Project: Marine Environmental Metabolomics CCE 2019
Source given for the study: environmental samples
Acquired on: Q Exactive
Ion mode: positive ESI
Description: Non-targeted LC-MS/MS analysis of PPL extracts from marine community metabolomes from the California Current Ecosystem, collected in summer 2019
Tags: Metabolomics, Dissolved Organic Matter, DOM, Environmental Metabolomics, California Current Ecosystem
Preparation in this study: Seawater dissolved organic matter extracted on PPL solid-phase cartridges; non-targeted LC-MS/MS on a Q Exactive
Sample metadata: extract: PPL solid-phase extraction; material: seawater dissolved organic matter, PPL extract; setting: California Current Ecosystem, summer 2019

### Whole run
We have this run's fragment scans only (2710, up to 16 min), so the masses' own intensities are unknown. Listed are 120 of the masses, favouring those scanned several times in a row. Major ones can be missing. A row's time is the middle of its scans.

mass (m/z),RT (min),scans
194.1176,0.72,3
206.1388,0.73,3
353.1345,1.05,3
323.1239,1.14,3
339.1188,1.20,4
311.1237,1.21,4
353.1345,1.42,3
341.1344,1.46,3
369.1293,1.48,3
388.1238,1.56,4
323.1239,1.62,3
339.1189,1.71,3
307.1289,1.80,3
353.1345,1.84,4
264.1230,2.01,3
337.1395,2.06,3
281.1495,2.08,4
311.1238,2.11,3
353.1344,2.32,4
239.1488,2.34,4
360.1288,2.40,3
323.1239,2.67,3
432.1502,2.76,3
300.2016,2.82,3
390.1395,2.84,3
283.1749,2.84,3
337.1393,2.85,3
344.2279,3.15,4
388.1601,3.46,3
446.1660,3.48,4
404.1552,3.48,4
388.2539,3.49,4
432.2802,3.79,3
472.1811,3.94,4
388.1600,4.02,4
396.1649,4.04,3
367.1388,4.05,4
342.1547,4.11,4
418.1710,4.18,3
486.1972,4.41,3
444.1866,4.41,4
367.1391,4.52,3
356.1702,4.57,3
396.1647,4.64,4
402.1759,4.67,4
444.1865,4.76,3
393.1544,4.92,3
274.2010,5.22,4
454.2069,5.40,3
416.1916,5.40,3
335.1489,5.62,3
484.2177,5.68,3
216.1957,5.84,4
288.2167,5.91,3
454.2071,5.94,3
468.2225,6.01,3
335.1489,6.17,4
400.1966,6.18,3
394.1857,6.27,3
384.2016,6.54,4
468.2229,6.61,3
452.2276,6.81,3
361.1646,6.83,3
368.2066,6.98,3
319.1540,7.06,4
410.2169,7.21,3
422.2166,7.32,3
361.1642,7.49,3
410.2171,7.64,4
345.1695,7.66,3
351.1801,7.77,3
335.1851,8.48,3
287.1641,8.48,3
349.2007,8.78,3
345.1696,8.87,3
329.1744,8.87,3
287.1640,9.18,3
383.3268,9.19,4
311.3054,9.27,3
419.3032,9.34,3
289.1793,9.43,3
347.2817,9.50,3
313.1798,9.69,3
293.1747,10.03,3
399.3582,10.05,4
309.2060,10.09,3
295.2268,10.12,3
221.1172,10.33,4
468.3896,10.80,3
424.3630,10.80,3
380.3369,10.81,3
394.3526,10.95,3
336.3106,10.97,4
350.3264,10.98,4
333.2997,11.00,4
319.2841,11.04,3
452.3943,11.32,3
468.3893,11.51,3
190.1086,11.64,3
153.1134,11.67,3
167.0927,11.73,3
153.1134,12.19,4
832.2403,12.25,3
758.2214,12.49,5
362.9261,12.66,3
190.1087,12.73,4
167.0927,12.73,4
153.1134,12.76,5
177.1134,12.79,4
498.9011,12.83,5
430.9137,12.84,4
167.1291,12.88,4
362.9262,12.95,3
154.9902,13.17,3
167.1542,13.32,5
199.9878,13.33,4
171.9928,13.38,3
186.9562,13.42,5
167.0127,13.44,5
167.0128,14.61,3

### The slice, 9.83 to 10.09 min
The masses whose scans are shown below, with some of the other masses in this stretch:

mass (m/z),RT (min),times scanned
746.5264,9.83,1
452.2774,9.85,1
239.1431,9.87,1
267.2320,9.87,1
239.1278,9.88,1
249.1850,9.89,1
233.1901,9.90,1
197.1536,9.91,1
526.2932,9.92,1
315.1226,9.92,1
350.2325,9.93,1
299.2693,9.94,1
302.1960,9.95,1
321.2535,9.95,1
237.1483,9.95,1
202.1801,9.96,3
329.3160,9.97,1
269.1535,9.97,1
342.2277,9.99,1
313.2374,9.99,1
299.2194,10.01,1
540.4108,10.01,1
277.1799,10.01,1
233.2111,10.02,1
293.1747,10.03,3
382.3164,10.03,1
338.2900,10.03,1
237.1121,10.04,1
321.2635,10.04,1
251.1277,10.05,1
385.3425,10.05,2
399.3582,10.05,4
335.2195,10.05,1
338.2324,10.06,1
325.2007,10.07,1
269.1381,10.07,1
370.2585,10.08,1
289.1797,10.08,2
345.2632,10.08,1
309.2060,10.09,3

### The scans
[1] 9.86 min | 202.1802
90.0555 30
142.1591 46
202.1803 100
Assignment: C11H24NO2+; most likely C11H23NO2 as [M+H]+. No structure assigned. (p = 0.98). Likely class: Carboxylic acids and derivatives.
Peak formulas, by exact mass: 202.1803 C11H24NO2+ (precursor); 142.1591 C9H20N+; 90.0555 C3H8NO2+

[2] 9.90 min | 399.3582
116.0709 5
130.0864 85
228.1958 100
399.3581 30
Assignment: C23H47N2O3+; most likely C23H46N2O3 as [M+H]+. No structure assigned. (p = 0.96).
Peak formulas, by exact mass: 399.3581 C23H47N2O3+ (precursor); 228.1958 C13H26NO2+; 130.0864 C6H12NO2+; 116.0709 C5H10NO2+

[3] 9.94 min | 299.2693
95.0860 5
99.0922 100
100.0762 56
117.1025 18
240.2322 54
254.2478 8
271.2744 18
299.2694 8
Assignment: C17H35N2O2+; most likely C17H34N2O2 as [M+H]+. No structure assigned. (p = 0.93).
Candidates for C17H34N2O2 [M+H]+, with the chance of each: CCCCCCCCCCCC(=O)NCCCN(C)C=O (in silico) 0.08; CCCCCCCCCCCC(=O)NCCCCNC=O (in silico) 0.03; other 0.89
Peak formulas, by exact mass: 299.2694 C17H35N2O2+ (precursor); 271.2744 C16H35N2O+; 254.2478 C16H32NO+; 240.2322 C15H30NO+; 117.1025 C5H13N2O+; 100.0762 C5H10NO+; 99.0922 C5H11N2+; 95.0860 C7H11+

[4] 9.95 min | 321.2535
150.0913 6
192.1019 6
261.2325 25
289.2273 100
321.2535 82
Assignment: C19H33N2O2+; most likely C19H32N2O2 as [M+H]+. No structure assigned.

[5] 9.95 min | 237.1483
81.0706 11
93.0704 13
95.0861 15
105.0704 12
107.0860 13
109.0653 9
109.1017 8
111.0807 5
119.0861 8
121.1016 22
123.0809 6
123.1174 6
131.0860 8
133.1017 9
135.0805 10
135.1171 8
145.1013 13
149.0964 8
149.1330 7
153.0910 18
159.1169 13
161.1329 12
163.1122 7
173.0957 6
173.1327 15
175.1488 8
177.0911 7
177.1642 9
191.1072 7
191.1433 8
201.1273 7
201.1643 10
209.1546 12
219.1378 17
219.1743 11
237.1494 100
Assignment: Composition C14H21O3+; not identified further. (p = 0.99).
Peak formulas, by exact mass: 237.1494 C14H21O3+ (precursor); 219.1378 C14H19O2+; 209.1546 C13H21O2+; 201.1273 C14H17O+; 191.1433 C13H19O+; 191.1072 C12H15O2+; 177.0911 C11H13O2+; 175.1488 C13H19+; 173.1327 C13H17+; 173.0957 C12H13O+; 163.1122 C11H15O+; 161.1329 C12H17+; 159.1169 C12H15+; 153.0910 C9H13O2+; 149.1330 C11H17+; 149.0964 C10H13O+; 145.1013 C11H13+; 135.1171 C10H15+; 135.0805 C9H11O+; 133.1017 C10H13+; 131.0860 C10H11+; 123.1174 C9H15+; 123.0809 C8H11O+; 121.1016 C9H13+; 119.0861 C9H11+; 111.0807 C7H11O+; 109.1017 C8H13+; 109.0653 C7H9O+; 107.0860 C8H11+; 105.0704 C8H9+; 95.0861 C7H11+; 93.0704 C7H9+; 81.0706 C6H9+

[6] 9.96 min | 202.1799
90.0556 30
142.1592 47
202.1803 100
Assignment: C11H24NO2+; most likely C11H23NO2 as [M+H]+. No structure assigned. (p = 0.98). Likely class: Carboxylic acids and derivatives.
Peak formulas, by exact mass: 202.1803 C11H24NO2+ (precursor); 142.1592 C9H20N+; 90.0556 C3H8NO2+

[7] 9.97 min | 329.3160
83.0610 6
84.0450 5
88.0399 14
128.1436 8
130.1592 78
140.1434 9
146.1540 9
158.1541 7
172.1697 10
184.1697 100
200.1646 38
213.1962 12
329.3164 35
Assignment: C19H41N2O2+; most likely C19H40N2O2 as [M+H]+. No structure assigned. (p = 0.84).
Peak formulas, by exact mass: 329.3164 C19H41N2O2+ (precursor); 213.1962 C12H25N2O+; 200.1646 C11H22NO2+; 184.1697 C11H22NO+; 172.1697 C10H22NO+; 158.1541 C9H20NO+; 146.1540 C8H20NO+; 140.1434 C9H18N+; 130.1592 C8H20N+; 128.1436 C8H18N+; 88.0399 C3H6NO2+; 84.0450 C4H6NO+; 83.0610 C4H7N2+

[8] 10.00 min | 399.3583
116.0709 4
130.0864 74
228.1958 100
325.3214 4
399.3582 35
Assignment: C23H47N2O3+; most likely C23H46N2O3 as [M+H]+. No structure assigned. (p = 0.96). Likely class: Carboxylic acids and derivatives.
Peak formulas, by exact mass: 399.3582 C23H47N2O3+ (precursor); 325.3214 C20H41N2O+; 228.1958 C13H26NO2+; 130.0864 C6H12NO2+; 116.0709 C5H10NO2+

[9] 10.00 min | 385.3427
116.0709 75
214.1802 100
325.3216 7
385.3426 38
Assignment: C22H45N2O3+; most likely C22H44N2O3 as [M+H]+. No structure assigned. (p = 0.99). Likely class: Organonitrogen compounds.
Peak formulas, by exact mass: 385.3426 C22H45N2O3+ (precursor); 325.3216 C20H41N2O+; 214.1802 C12H24NO2+; 116.0709 C5H10NO2+

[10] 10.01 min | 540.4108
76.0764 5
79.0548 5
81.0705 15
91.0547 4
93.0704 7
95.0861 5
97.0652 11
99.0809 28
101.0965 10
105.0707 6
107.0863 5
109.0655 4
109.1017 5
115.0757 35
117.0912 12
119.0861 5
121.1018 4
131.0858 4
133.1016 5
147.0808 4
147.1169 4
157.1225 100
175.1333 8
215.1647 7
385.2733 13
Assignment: C27H58NO9+; most likely C27H54O9 as [M+NH4]+. No structure assigned. (p = 0.92). Likely class: Organooxygen compounds.
Candidates for C27H54O9 [M+NH4]+, with the chance of each: C=CCOCC(C)OCC(C)OCC(C)OCC(C)OCC(C)OCC(C)OCC(C)OCC(C)O (in silico) 0.20; other 0.80
Peak formulas, by exact mass: 215.1647 C12H23O3+; 175.1333 C9H19O3+; 157.1225 C9H17O2+; 147.1169 C11H15+; 147.0808 C10H11O+; 133.1016 C10H13+; 131.0858 C10H11+; 121.1018 C9H13+; 119.0861 C9H11+; 117.0912 C6H13O2+; 115.0757 C6H11O2+; 109.1017 C8H13+; 109.0655 C7H9O+; 107.0863 C8H11+; 105.0707 C8H9+; 101.0965 C6H13O+; 99.0809 C6H11O+; 97.0652 C6H9O+; 95.0861 C7H11+; 93.0704 C7H9+; 91.0547 C7H7+; 81.0705 C6H9+; 79.0548 C6H7+

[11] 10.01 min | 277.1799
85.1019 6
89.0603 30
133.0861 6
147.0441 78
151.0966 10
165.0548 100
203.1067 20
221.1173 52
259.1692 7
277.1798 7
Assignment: Composition C17H25O3+; not identified further. (p = 1.00).
Peak formulas, by exact mass: 277.1798 C17H25O3+ (precursor); 259.1692 C17H23O2+; 221.1173 C13H17O3+; 203.1067 C13H15O2+; 165.0548 C9H9O3+; 147.0441 C9H7O2+; 85.1019 C6H13+

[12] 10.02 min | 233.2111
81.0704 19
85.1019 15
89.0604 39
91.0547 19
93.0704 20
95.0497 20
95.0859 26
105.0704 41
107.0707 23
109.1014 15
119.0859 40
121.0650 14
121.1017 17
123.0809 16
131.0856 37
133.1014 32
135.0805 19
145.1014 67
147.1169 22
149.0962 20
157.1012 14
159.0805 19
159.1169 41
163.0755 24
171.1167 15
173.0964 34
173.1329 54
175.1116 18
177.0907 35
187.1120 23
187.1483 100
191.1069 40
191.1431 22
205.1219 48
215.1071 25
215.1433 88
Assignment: Tentative composition C13H29O3+.

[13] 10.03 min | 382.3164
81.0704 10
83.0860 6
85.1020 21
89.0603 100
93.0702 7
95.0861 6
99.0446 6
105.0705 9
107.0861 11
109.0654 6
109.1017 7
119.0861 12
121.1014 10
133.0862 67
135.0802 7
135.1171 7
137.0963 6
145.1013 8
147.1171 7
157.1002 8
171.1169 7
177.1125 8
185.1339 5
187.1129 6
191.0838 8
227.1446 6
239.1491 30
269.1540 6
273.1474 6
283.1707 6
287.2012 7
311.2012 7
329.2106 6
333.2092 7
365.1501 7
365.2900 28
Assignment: C19H44NO6+; most likely C19H40O6 as [M+NH4]+. No structure assigned. A better scan would help confirm this. (p = 0.92).
Peak formulas, by exact mass: 365.2900 C19H41O6+; 239.1491 C10H23O6+; 185.1339 C14H17+; 177.1125 C8H17O4+; 171.1169 C13H15+; 147.1171 C11H15+; 145.1013 C11H13+; 137.0963 C9H13O+; 135.1171 C10H15+; 135.0802 C9H11O+; 133.0862 C6H13O3+; 121.1014 C9H13+; 119.0861 C9H11+; 109.1017 C8H13+; 109.0654 C7H9O+; 107.0861 C8H11+; 105.0705 C8H9+; 99.0446 C5H7O2+; 95.0861 C7H11+; 93.0702 C7H9+; 89.0603 C4H9O2+; 85.1020 C6H13+; 83.0860 C6H11+; 81.0704 C6H9+

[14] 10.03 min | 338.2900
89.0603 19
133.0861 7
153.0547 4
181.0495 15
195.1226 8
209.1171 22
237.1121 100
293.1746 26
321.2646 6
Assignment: C17H40NO5+; most likely C17H36O5 as [M+NH4]+. No structure assigned. Much of the strong signal is not assigned to this ion.

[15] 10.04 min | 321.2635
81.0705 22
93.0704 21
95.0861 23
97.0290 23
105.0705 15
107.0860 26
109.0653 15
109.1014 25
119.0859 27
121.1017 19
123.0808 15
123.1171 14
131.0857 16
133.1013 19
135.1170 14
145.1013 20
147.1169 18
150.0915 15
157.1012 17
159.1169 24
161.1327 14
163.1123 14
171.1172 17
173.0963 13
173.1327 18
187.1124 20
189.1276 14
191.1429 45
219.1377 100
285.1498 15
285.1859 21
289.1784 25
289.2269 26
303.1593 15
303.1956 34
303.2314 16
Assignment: Comes out with scan 14, and together they fit one molecule, C17H36O5, as [M+NH4]+ there and [M+H]+ here. So this ion is probably C17H37O5+.

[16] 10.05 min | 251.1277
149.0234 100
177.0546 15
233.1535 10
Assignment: C14H19O4+; most likely C14H18O4 as [M+H]+. No structure assigned. (p = 0.99). Likely class: Benzene and substituted derivatives.
Peak formulas, by exact mass: 177.0546 C10H9O3+; 149.0234 C8H5O3+

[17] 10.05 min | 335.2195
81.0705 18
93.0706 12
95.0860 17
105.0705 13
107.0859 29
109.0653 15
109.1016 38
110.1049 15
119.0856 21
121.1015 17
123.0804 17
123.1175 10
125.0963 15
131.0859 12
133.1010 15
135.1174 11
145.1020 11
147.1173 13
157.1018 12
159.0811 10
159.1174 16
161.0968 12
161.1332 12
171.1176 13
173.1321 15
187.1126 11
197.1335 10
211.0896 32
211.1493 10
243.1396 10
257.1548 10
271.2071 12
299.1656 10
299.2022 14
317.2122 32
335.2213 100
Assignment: Tentative composition C18H32NaO4+. Another ion of the same compound would help confirm this. (p = 0.75).
Peak formulas, by exact mass: 335.2213 C18H32NaO4+ (precursor); 211.1493 C16H19+; 197.1335 C15H17+; 173.1321 C13H17+; 171.1176 C13H15+; 161.1332 C12H17+; 161.0968 C11H13O+; 159.1174 C12H15+; 159.0811 C11H11O+; 157.1018 C12H13+; 147.1173 C11H15+; 145.1020 C11H13+; 135.1174 C10H15+; 133.1010 C10H13+; 131.0859 C10H11+; 125.0963 C8H13O+; 123.1175 C9H15+; 123.0804 C8H11O+; 121.1015 C9H13+; 119.0856 C9H11+; 109.1016 C8H13+; 109.0653 C7H9O+; 107.0859 C8H11+; 105.0705 C8H9+; 95.0860 C7H11+; 93.0706 C7H9+; 81.0705 C6H9+

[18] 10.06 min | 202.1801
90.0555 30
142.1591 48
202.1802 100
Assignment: C11H24NO2+; most likely C11H23NO2 as [M+H]+. No structure assigned. (p = 0.98). Likely class: Carboxylic acids and derivatives.
Peak formulas, by exact mass: 202.1802 C11H24NO2+ (precursor); 142.1591 C9H20N+; 90.0555 C3H8NO2+

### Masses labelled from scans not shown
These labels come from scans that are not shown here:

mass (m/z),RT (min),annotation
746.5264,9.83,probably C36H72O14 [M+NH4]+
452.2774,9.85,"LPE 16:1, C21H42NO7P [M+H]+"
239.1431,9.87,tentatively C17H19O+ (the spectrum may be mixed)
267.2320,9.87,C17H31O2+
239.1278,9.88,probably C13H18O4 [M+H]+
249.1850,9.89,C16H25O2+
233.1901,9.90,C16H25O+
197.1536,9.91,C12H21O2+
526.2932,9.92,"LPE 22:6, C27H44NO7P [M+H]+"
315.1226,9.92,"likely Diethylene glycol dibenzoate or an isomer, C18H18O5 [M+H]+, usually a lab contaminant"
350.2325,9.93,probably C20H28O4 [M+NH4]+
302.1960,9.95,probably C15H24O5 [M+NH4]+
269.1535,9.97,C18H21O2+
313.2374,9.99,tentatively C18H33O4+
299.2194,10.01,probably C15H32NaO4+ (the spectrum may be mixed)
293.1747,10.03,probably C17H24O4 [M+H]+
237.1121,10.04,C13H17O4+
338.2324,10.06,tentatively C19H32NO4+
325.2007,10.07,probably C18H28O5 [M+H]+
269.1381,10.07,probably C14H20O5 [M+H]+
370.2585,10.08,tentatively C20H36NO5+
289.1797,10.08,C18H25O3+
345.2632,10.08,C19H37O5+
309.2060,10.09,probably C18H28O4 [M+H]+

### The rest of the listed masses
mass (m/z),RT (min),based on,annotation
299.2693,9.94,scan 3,probably C17H34N2O2 [M+H]+
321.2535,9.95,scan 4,probably C19H32N2O2 [M+H]+
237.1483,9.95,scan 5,C14H21O3+
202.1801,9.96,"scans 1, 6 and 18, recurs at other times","probably C11H23NO2 [M+H]+ (perhaps background, or a peak's tail)"
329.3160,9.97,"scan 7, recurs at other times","probably C19H40N2O2 [M+H]+ (perhaps background, or a peak's tail)"
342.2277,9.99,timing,probably [M+NH4]+ of the molecule that gives 325.2007 (C18H28O5)
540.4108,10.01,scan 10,probably C27H54O9 [M+NH4]+
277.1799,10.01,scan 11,C17H25O3+
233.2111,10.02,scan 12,tentatively C13H29O3+
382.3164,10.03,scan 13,probably C19H40O6 [M+NH4]+
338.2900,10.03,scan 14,probably C17H36O5 [M+NH4]+ (the spectrum may be mixed)
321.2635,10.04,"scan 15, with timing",probably [M+H]+ of the molecule that gives 338.2900 (C17H36O5)
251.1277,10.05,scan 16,probably C14H18O4 [M+H]+
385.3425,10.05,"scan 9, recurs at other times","probably C22H44N2O3 [M+H]+ (perhaps background, or a peak's tail)"
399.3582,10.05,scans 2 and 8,probably C23H46N2O3 [M+H]+
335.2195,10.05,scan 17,tentatively C18H32NaO4+

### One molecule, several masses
- At 10.03 min, 2 masses probably come from one molecule, C17H36O5: 338.2900 [M+NH4]+ and 321.2635 [M+H]+.
- At 10.07 min, 2 masses probably come from one molecule, C18H28O5: 325.2007 [M+H]+ and 342.2277 [M+NH4]+.